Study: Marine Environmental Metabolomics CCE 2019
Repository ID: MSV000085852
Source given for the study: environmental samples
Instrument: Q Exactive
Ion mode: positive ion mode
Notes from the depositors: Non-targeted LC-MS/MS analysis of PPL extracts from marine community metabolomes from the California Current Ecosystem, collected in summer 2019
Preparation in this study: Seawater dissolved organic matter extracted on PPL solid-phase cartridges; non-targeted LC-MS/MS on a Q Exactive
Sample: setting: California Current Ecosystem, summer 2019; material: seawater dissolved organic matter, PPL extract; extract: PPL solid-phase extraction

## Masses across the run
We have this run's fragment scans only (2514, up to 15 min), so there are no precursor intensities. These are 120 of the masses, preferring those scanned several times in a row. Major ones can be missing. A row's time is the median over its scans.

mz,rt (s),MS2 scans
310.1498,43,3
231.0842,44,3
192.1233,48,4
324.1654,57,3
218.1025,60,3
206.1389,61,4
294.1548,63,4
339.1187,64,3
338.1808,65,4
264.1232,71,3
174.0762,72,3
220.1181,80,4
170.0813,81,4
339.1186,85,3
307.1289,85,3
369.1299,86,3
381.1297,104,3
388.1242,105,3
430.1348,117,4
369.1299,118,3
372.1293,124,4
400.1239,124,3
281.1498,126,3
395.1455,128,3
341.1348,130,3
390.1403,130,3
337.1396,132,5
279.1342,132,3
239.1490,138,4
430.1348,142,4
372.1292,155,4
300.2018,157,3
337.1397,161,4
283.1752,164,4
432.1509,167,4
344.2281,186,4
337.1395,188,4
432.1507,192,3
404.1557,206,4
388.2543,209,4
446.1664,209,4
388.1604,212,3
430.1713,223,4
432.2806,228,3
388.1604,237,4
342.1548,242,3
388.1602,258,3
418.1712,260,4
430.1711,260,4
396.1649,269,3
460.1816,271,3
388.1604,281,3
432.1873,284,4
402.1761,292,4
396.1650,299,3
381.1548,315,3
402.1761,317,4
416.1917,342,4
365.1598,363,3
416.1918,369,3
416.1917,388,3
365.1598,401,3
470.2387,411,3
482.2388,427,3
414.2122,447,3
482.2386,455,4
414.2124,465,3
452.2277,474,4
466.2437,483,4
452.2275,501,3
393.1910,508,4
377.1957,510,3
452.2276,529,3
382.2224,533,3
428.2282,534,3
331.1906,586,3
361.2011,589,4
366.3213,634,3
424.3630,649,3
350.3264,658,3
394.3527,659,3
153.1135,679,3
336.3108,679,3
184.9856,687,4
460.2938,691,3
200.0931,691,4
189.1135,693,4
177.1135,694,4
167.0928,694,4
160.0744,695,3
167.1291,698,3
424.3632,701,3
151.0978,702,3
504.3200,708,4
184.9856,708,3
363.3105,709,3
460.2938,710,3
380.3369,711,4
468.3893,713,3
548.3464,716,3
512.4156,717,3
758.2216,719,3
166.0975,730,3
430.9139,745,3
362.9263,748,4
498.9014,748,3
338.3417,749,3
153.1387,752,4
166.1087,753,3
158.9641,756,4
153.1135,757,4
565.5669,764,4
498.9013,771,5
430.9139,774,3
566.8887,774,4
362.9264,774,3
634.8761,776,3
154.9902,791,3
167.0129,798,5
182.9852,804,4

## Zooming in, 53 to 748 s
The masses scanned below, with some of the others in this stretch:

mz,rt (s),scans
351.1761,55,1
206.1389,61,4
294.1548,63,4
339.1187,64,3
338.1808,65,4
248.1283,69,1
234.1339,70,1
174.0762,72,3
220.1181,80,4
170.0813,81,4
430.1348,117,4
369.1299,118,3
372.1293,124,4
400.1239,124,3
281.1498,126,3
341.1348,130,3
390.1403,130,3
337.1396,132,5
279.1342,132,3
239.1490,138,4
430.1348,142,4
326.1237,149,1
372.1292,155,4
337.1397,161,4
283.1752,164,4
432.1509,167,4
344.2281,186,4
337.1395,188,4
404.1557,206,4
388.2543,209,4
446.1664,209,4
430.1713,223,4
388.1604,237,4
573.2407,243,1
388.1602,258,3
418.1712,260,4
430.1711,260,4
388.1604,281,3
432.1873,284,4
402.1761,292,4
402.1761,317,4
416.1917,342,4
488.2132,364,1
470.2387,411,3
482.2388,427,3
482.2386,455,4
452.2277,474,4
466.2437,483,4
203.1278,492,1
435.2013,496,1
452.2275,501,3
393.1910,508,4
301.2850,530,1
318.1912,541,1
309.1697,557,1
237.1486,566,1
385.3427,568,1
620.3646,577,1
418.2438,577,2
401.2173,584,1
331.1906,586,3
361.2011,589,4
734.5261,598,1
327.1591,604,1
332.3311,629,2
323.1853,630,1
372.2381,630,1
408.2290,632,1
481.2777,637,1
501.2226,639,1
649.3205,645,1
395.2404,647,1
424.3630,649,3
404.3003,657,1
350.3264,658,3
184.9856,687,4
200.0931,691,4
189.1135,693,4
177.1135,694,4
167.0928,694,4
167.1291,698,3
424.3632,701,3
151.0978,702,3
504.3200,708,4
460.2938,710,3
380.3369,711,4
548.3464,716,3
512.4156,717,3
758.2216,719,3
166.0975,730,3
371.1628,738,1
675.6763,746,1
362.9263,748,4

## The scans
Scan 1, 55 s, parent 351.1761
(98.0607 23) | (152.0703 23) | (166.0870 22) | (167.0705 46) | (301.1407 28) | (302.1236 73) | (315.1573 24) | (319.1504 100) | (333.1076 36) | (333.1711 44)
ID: Likely formula C14H26N2O8 ([M+H]+, ion C14H27N2O8+). Likely class: Organooxygen compounds.
Peak assignments:
98.0607 = C5H8NO+
166.0870 = C9H12NO2+
167.0705 = C9H11O3+
301.1407 = C13H21N2O6+
302.1236 = C13H20NO7+
315.1573 = C14H23N2O6+ (2 H2O lost)
319.1504 = C13H23N2O7+ (CH4O lost)

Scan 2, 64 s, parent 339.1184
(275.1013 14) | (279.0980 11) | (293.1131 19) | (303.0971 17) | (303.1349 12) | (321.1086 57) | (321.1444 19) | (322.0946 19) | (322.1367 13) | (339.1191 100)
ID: Ion formula C15H19N2O7+; adduct and structure open.
Peak assignments:
275.1013 = C11H17NO7+•
279.0980 = C13H15N2O5+ (C2H4O2 lost)
321.1086 = C15H17N2O6+ (H2O lost)
322.0946 = C15H16NO7+ (NH3 lost)
339.1191 = precursor

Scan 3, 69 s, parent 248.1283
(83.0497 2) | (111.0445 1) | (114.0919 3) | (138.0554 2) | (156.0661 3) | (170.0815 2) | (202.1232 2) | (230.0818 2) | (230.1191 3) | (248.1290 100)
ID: Ion formula C14H18NO3+; adduct and structure open.
Peak assignments:
83.0497 = C5H7O+ (C9H11NO2 lost)
111.0445 = C6H7O2+ (C8H11NO lost)
114.0919 = C6H12NO+ (C8H6O2 lost)
138.0554 = C7H8NO2+ (C7H10O lost)
156.0661 = C7H10NO3+ (C7H8 lost)
170.0815 = C8H12NO3+ (C6H6 lost)
202.1232 = C13H16NO+ (CH2O2 lost)
230.1191 = C14H16NO2+ (H2O lost)
248.1290 = precursor

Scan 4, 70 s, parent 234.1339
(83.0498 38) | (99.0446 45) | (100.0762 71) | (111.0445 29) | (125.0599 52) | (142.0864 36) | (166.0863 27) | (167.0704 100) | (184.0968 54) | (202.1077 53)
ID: Likely formula C10H19NO5 ([M+H]+, ion C10H20NO5+).
Peak assignments:
83.0498 = C5H7O+ (C5H13NO4 lost)
99.0446 = C5H7O2+ (C5H13NO3 lost)
100.0762 = C5H10NO+ (C5H10O4 lost)
111.0445 = C6H7O2+
125.0599 = C7H9O2+
142.0864 = C7H12NO2+ (C3H8O3 lost)
166.0863 = C9H12NO2+
167.0704 = C9H11O3+
184.0968 = C9H14NO3+
202.1077 = C9H16NO4+ (CH4O lost)

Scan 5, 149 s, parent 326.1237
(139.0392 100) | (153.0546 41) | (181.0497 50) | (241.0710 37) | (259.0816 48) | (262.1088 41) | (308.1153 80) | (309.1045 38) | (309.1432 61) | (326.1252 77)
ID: Ion formula C15H20NO7+; adduct and structure open.
Peak assignments:
139.0392 = C7H7O3+ (C8H13NO4 lost)
153.0546 = C8H9O3+ (C7H11NO4 lost)
181.0497 = C9H9O4+ (C6H11NO3 lost)
241.0710 = C11H13O6+ (C4H7NO lost)
259.0816 = C11H15O7+ (C4H5N lost)
262.1088 = C14H16NO4+ (CH2O2 + H2O lost)
308.1153 = C15H18NO6+ (H2O lost)
326.1252 = precursor

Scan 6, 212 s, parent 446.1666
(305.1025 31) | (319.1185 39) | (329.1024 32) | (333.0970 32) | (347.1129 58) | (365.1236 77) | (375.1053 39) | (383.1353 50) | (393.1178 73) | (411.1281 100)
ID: Likely formula C19H24O11 ([M+NH4]+, ion C19H28NO11+). This scan alone may not settle the call.
Peak assignments:
305.1025 = C16H17O6+
319.1185 = C17H19O6+
329.1024 = C18H17O6+
333.0970 = C17H17O7+
347.1129 = C18H19O7+
365.1236 = C18H21O8+
383.1353 = C18H23O9+ (CH5NO2 lost)

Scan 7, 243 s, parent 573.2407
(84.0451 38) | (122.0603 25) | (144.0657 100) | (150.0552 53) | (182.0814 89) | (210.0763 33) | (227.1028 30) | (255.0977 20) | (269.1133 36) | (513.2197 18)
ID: Ion formula C24H37N4O12+; adduct and structure open.
Peak assignments:
84.0451 = C4H6NO+
122.0603 = C7H8NO+
144.0657 = C6H10NO3+
150.0552 = C8H8NO2+
182.0814 = C9H12NO3+
210.0763 = C10H12NO4+
227.1028 = C10H15N2O4+
255.0977 = C11H15N2O5+
269.1133 = C12H17N2O5+
513.2197 = C22H33N4O10+ (C2H4O2 lost)

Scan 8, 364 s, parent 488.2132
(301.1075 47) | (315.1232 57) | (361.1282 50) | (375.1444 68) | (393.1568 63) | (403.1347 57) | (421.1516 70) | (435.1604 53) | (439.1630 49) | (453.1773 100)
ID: Ion formula C22H34NO11+; adduct and structure open.
Peak assignments:
375.1444 = C20H23O7+
393.1568 = C20H25O8+
421.1516 = C21H25O9+
439.1630 = C21H27O10+
453.1773 = C22H29O10+ (H2O + NH3 lost)

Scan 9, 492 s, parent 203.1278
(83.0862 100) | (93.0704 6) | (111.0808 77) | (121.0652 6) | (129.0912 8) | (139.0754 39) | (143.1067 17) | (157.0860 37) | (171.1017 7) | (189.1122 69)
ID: Likely formula C10H18O4 ([M+H]+, ion C10H19O4+). Likely class: Fatty Acyls.
Peak assignments:
83.0862 = C6H11+ (C4H8O4 lost)
93.0704 = C7H9+
111.0808 = C7H11O+ (C3H8O3 lost)
121.0652 = C8H9O+
129.0912 = C7H13O2+ (C3H6O2 lost)
139.0754 = C8H11O2+
143.1067 = C8H15O2+ (C2H4O2 lost)
157.0860 = C8H13O3+ (C2H6O lost)
171.1017 = C9H15O3+ (CH4O lost)
189.1122 = C9H17O4+ (CH2 lost)
Chance of each structure for C10H18O4 [M+H]+:
0.18 8-ethoxy-8-oxooctanoic acid, CCOC(=O)CCCCCCC(=O)O
0.13 Dimethyl suberate, COC(=O)CCCCCCC(=O)OC
0.09 Sebacic acid, O=C(O)CCCCCCCCC(=O)O
0.08 COC(=O)CCCCCCCC(=O)O
0.52 none of these

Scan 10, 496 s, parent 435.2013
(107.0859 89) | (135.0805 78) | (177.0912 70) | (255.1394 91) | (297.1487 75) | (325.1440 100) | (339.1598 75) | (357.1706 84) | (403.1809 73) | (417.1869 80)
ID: Ion formula C23H31O8+; adduct and structure open.
Peak assignments:
107.0859 = C8H11+
135.0805 = C9H11O+
177.0912 = C11H13O2+
255.1394 = C17H19O2+ (C6H12O6 lost)
297.1487 = C19H21O3+ (C4H10O5 lost)
325.1440 = C20H21O4+
339.1598 = C21H23O4+
357.1706 = C21H25O5+ (C2H6O3 lost)

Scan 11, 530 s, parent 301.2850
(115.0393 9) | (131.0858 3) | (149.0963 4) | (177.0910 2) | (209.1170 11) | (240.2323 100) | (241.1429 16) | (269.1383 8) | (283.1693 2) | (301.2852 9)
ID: Likely formula C17H36N2O2 ([M+H]+, ion C17H37N2O2+).
Peak assignments:
240.2323 = C15H30NO+ (C2H7NO lost)
301.2852 = precursor
Chance of each structure:
0.29 lauramidopropyl dimethylamine oxide, CCCCCCCCCCCC(=O)NCCC[N+](C)(C)[O-] as [M+H]+
0.04 3-(dodecanoylamino)propyl-hydroxy-dimethylazanium, CCCCCCCCCCCC(=O)NCCC[N+](C)(C)O as [M]+
0.67 none of these

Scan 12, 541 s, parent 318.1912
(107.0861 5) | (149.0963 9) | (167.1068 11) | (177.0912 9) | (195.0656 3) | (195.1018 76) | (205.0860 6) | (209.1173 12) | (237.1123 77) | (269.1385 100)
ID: Likely formula C15H24O6 ([M+NH4]+, ion C15H28NO6+).
Peak assignments:
107.0861 = C8H11+
149.0963 = C10H13O+
167.1068 = C10H15O2+ (C5H13NO4 lost)
205.0860 = C12H13O3+
209.1173 = C12H17O3+
237.1123 = C13H17O4+
269.1385 = C14H21O5+

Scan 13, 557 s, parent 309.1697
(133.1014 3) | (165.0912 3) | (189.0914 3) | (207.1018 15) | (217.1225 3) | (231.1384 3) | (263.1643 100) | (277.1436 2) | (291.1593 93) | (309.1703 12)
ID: Level 3: related to the [M+H]+ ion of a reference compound, CC(C(=O)O)=C1CCC2(C)CCC(O)C(C)C2C1=O, with +C2H2O (+42.0106 Da). So [M+H]+ of C17H24O5. The link is tentative.
Peak assignments:
133.1014 = C10H13+ (C7H12O5 lost)
165.0912 = C10H13O2+ (C7H12O3 lost)
189.0914 = C12H13O2+ (C5H12O3 lost)
217.1225 = C14H17O2+ (C3H8O3 lost)
231.1384 = C15H19O2+ (C2H6O3 lost)
263.1643 = C16H23O3+ (CH2O2 lost)
291.1593 = C17H23O4+ (H2O lost)
309.1703 = precursor

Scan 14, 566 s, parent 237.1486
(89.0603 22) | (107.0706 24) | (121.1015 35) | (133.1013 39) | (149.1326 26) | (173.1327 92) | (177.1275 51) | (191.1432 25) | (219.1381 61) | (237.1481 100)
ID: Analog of Damsin (C=C1C(=O)OC2C1CCC(C)C1CCC(=O)C12C); mass difference -12.0000, -C. Formula C14H20O3, [M+H]+. Treat the relationship as a lead only.
Peak assignments:
121.1015 = C9H13+ (C5H8O3 lost)
133.1013 = C10H13+ (C4H8O3 lost)
149.1326 = C11H17+ (C3H4O3 lost)
173.1327 = C13H17+ (CH2O2 + H2O lost)
177.1275 = C12H17O+ (C2H4O2 lost)
191.1432 = C13H19O+ (CH2O2 lost)
219.1381 = C14H19O2+ (H2O lost)
237.1481 = precursor

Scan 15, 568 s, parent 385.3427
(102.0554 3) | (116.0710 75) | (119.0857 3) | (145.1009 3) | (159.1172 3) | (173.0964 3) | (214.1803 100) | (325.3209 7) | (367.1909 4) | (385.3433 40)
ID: Likely formula C22H44N2O3 ([M+H]+, ion C22H45N2O3+). Likely class: Organonitrogen compounds.
Peak assignments:
116.0710 = C5H10NO2+
214.1803 = C12H24NO2+ (C10H21NO lost)
385.3433 = precursor

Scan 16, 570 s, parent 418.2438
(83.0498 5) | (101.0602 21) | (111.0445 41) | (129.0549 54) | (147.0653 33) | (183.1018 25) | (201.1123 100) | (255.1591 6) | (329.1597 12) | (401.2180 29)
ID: C20H32O8, [M+NH4]+: (AA-BD)2 cylic or an isomer (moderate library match). O=C1CCCCC(=O)OCCCCOC(=O)CCCCC(=O)OCCCCO1.
Peak assignments:
83.0498 = C5H7O+
101.0602 = C5H9O2+
111.0445 = C6H7O2+
129.0549 = C6H9O3+
147.0653 = C6H11O4+
183.1018 = C10H15O3+
201.1123 = C10H17O4+
401.2180 = C20H33O8+ (NH3 lost)

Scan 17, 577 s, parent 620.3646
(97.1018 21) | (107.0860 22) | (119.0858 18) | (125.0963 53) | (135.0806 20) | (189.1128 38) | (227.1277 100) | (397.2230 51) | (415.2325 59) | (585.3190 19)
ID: Best ion formula, uncertain: C30H54NO12+.
Peak assignments:
97.1018 = C7H13+
107.0860 = C8H11+
119.0858 = C9H11+
125.0963 = C8H13O+
135.0806 = C9H11O+
189.1128 = C9H17O4+
397.2230 = C21H33O7+

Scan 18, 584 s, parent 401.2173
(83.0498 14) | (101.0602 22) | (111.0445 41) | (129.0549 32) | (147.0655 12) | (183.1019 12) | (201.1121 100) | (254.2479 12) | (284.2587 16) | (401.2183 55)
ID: Ion formula C20H33O8+; adduct and structure open.
Peak assignments:
83.0498 = C5H7O+
101.0602 = C5H9O2+
111.0445 = C6H7O2+
129.0549 = C6H9O3+
147.0655 = C6H11O4+
183.1019 = C10H15O3+
201.1121 = C10H17O4+
401.2183 = precursor

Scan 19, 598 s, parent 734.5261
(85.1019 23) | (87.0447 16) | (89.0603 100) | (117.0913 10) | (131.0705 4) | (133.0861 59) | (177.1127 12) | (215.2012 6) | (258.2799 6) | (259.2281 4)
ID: [M+NH4]+ of C35H72O14; a weak lead is CCCCCCCCCOCCOCCOCCOCCOCCOCCOCCOCCOCCOCCOCCOCCOCCO or something close to it. Likely class: Organooxygen compounds.
Peak assignments:
85.1019 = C6H13+
87.0447 = C4H7O2+
89.0603 = C4H9O2+
117.0913 = C6H13O2+
133.0861 = C6H13O3+
177.1127 = C8H17O4+
215.2012 = C13H27O2+
258.2799 = C16H36NO+
Chance of each structure for C35H72O14 [M+NH4]+:
0.40 CCCCCCCCCOCCOCCOCCOCCOCCOCCOCCOCCOCCOCCOCCOCCOCCO
0.60 none of these

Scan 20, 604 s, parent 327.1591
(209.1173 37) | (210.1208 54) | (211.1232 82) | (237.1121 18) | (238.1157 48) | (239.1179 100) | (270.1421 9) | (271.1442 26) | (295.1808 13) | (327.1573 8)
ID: No confident formula. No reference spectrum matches.

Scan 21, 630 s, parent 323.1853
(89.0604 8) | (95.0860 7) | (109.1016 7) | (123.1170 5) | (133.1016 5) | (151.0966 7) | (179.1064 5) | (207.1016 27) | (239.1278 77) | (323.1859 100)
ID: Likely formula C18H26O5 ([M+H]+, ion C18H27O5+).

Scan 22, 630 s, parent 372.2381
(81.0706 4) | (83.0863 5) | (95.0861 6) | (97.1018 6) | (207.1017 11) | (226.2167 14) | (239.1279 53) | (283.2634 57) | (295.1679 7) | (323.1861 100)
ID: Low-mass fragments fit 97.1018 C7H13+, 95.0861 C7H11+, 83.0863 C6H11+. No confident formula. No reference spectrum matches.

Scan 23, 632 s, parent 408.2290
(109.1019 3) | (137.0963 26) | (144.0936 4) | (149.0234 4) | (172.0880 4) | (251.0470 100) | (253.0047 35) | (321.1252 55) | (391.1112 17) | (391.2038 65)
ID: Likely formula C22H31O4P ([M+NH4]+, ion C22H35NO4P+). Likely class: Organic phosphoric acids and derivatives.
Peak assignments:
137.0963 = C9H13O+
251.0470 = C12H12O4P+ (C10H23N lost)
321.1252 = C17H22O4P+ (C5H13N lost)
391.2038 = C22H32O4P+ (NH3 lost)

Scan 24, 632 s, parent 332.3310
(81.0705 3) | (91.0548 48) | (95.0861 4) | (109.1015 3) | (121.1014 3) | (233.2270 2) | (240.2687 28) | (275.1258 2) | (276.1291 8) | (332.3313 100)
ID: [M]+ of C23H42N; probably Benzyl-dimethyl-tetradecylammonium, CCCCCCCCCCCCCC[N+](C)(C)Cc1ccccc1 or a near isomer.
Peak assignments:
81.0705 = C6H9+
91.0548 = C7H7+
95.0861 = C7H11+
109.1015 = C8H13+
121.1014 = C9H13+
233.2270 = C17H29+ (C6H13N lost)
240.2687 = C16H34N+ (C7H8 lost)
332.3313 = precursor

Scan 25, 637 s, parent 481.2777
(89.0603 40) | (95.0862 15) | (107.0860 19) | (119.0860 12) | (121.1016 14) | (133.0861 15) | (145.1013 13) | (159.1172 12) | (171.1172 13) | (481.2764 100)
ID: Low-mass fragments fit 171.1172 C13H15+, 159.1172 C12H15+, 145.1013 C11H13+, 121.1016 C9H13+, 119.0860 C9H11+, 107.0860 C8H11+, 95.0862 C7H11+, 89.0603 C4H9O2+. Ranked ion formulas (unconfirmed): C26H41O8+ 0.26. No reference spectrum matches. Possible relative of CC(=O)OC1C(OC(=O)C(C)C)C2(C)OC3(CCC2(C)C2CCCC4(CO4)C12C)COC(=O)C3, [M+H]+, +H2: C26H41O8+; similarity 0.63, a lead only.

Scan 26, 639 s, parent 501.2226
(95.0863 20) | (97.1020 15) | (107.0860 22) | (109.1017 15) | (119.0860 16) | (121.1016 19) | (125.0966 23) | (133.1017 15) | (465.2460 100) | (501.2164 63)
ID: Low-mass fragments fit 133.1017 C10H13+, 125.0966 C8H13O+, 121.1016 C9H13+, 119.0860 C9H11+, 109.1017 C8H13+, 107.0860 C8H11+, 97.1020 C7H13+, 95.0863 C7H11+. No confident formula. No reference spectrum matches.

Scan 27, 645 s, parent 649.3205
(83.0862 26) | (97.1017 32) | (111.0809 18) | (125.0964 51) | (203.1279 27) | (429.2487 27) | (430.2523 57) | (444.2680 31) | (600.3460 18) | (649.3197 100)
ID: Low-mass fragments fit 125.0964 C8H13O+, 111.0809 C7H11O+, 97.1017 C7H13+, 83.0862 C6H11+. No confident formula. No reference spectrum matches.

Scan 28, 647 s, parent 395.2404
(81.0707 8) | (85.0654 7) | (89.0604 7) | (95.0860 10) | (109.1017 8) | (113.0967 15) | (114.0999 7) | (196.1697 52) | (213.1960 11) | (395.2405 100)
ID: Best ion formula, uncertain: C20H36NaO6+. This ion alone may not settle the call.
Peak assignments:
81.0707 = C6H9+
85.0654 = C5H9O+
89.0604 = C4H9O2+
95.0860 = C7H11+
109.1017 = C8H13+
113.0967 = C7H13O+
395.2405 = precursor

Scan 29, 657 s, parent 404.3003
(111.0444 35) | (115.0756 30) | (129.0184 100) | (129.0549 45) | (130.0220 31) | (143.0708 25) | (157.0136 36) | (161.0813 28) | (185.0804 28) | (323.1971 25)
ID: Best ion formula, uncertain: C21H42NO6+.
Peak assignments:
111.0444 = C6H7O2+
115.0756 = C6H11O2+
129.0184 = C5H5O4+
129.0549 = C6H9O3+
143.0708 = C7H11O3+
157.0136 = C6H5O5+
161.0813 = C7H13O4+

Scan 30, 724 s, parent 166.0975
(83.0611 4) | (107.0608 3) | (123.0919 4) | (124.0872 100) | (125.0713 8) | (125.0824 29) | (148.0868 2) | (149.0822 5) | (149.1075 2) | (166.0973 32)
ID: Likely formula C8H11N3O ([M+H]+, ion C8H12N3O+).
Peak assignments:
124.0872 = C6H10N3+ (C2H2O lost)
125.0713 = C6H9N2O+ (C2H3N lost)
166.0973 = precursor
Chance of each structure for C8H11N3O [M+H]+:
0.09 N-(2,5-dimethylpyrimidin-4-yl)acetamide, CC(=O)Nc1nc(C)ncc1C (in silico)
0.04 CC(=O)Nc1cnc(C)nc1C (in silico)
0.04 CC(=O)Nc1nc(C)cnc1C (in silico)
0.83 none of these

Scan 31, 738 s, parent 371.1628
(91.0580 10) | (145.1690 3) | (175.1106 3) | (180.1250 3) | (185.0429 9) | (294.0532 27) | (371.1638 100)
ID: Reads as siloxane background ion. This scan alone may not settle the call.

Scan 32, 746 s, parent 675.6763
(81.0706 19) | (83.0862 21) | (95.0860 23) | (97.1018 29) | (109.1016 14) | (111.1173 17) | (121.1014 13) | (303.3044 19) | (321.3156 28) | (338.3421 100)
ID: Best ion formula, uncertain: C44H87N2O2+.
Peak assignments:
81.0706 = C6H9+
83.0862 = C6H11+
95.0860 = C7H11+
97.1018 = C7H13+
109.1016 = C8H13+
111.1173 = C8H15+
121.1014 = C9H13+
321.3156 = C22H41O+
338.3421 = C22H44NO+

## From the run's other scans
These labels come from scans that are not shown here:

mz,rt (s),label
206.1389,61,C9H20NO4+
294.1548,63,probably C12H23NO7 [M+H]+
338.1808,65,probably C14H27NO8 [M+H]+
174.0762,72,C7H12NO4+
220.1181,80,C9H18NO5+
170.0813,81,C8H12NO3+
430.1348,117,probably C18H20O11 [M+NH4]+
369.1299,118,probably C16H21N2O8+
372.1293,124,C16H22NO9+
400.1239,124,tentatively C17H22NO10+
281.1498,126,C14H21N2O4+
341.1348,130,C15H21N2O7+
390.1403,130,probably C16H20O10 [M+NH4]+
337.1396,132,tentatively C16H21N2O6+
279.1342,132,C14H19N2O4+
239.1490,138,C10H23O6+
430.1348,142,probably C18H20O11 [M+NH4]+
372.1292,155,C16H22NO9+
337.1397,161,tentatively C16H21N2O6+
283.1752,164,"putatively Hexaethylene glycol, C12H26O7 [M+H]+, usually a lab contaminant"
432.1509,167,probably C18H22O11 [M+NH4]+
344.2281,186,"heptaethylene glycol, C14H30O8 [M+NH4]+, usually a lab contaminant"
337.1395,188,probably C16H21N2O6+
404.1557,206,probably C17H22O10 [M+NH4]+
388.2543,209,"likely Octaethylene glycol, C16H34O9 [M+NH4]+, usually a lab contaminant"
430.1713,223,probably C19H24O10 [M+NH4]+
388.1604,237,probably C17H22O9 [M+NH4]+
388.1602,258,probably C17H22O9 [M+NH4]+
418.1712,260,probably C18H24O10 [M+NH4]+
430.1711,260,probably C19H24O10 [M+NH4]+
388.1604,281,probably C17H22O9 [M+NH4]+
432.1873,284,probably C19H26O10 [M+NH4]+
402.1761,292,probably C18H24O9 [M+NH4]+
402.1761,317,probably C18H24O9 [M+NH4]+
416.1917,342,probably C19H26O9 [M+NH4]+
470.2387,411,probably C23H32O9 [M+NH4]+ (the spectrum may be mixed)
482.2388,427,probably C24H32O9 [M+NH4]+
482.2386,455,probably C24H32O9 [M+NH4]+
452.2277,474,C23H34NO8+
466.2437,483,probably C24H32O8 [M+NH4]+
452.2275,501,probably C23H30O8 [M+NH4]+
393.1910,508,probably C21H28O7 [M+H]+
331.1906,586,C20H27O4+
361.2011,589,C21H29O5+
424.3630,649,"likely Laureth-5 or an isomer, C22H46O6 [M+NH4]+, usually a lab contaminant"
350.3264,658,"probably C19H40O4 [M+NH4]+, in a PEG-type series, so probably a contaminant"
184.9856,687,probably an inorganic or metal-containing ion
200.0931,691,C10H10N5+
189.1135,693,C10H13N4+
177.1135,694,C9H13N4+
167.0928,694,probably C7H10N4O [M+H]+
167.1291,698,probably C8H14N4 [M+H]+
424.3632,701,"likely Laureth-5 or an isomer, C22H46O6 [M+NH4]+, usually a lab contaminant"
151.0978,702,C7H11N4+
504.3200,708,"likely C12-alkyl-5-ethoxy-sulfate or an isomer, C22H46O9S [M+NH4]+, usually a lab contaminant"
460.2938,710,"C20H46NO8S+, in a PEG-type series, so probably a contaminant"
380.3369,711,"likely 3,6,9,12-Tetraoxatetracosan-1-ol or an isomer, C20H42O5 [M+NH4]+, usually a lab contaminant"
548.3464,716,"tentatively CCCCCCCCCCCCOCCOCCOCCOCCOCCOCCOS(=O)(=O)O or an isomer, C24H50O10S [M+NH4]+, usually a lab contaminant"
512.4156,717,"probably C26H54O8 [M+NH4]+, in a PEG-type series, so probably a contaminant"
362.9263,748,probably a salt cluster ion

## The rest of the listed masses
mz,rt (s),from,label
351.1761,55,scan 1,probably C14H26N2O8 [M+H]+
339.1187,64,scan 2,C15H19N2O7+
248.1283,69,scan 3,C14H18NO3+
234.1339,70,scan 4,probably C10H19NO5 [M+H]+
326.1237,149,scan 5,C15H20NO7+
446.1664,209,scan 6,probably C19H24O11 [M+NH4]+
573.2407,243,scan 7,C24H37N4O12+
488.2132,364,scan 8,C22H34NO11+
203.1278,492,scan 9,probably C10H18O4 [M+H]+
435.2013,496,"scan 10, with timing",probably [M+H]+ of the molecule that gives 452.2275 (C23H30O8)
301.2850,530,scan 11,probably C17H36N2O2 [M+H]+
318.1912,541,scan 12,probably C15H24O6 [M+NH4]+
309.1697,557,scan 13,probably C17H24O5 [M+H]+
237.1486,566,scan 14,probably C14H20O3 [M+H]+
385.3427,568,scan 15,probably C22H44N2O3 [M+H]+
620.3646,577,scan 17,tentatively C30H54NO12+
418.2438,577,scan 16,"tentatively (AA-BD)2 cylic or an isomer, C20H32O8 [M+NH4]+, usually a lab contaminant"
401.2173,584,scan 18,C20H33O8+
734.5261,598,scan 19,"tentatively CCCCCCCCCOCCOCCOCCOCCOCCOCCOCCOCCOCCOCCOCCOCCOCCO or an isomer, C35H72O14 [M+NH4]+, usually a lab contaminant"
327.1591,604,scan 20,unassigned
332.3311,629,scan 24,"likely Benzyl-dimethyl-tetradecylammonium or an isomer, C23H42N [M]+, usually a lab contaminant"
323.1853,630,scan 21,probably C18H26O5 [M+H]+
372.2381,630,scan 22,unassigned
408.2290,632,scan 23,probably C22H31O4P [M+NH4]+
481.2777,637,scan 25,unassigned
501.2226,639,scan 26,unassigned
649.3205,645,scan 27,unassigned
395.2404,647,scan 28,tentatively C20H36NaO6+
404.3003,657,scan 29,tentatively C21H42NO6+
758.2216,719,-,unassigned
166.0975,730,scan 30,probably C8H11N3O [M+H]+
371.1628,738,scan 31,probably a siloxane background ion
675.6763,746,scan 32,tentatively C44H87N2O2+

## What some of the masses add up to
- At 501 s, 2 masses probably come from one molecule, C23H30O8: 452.2275 [M+NH4]+ and 435.2013 [M+H]+.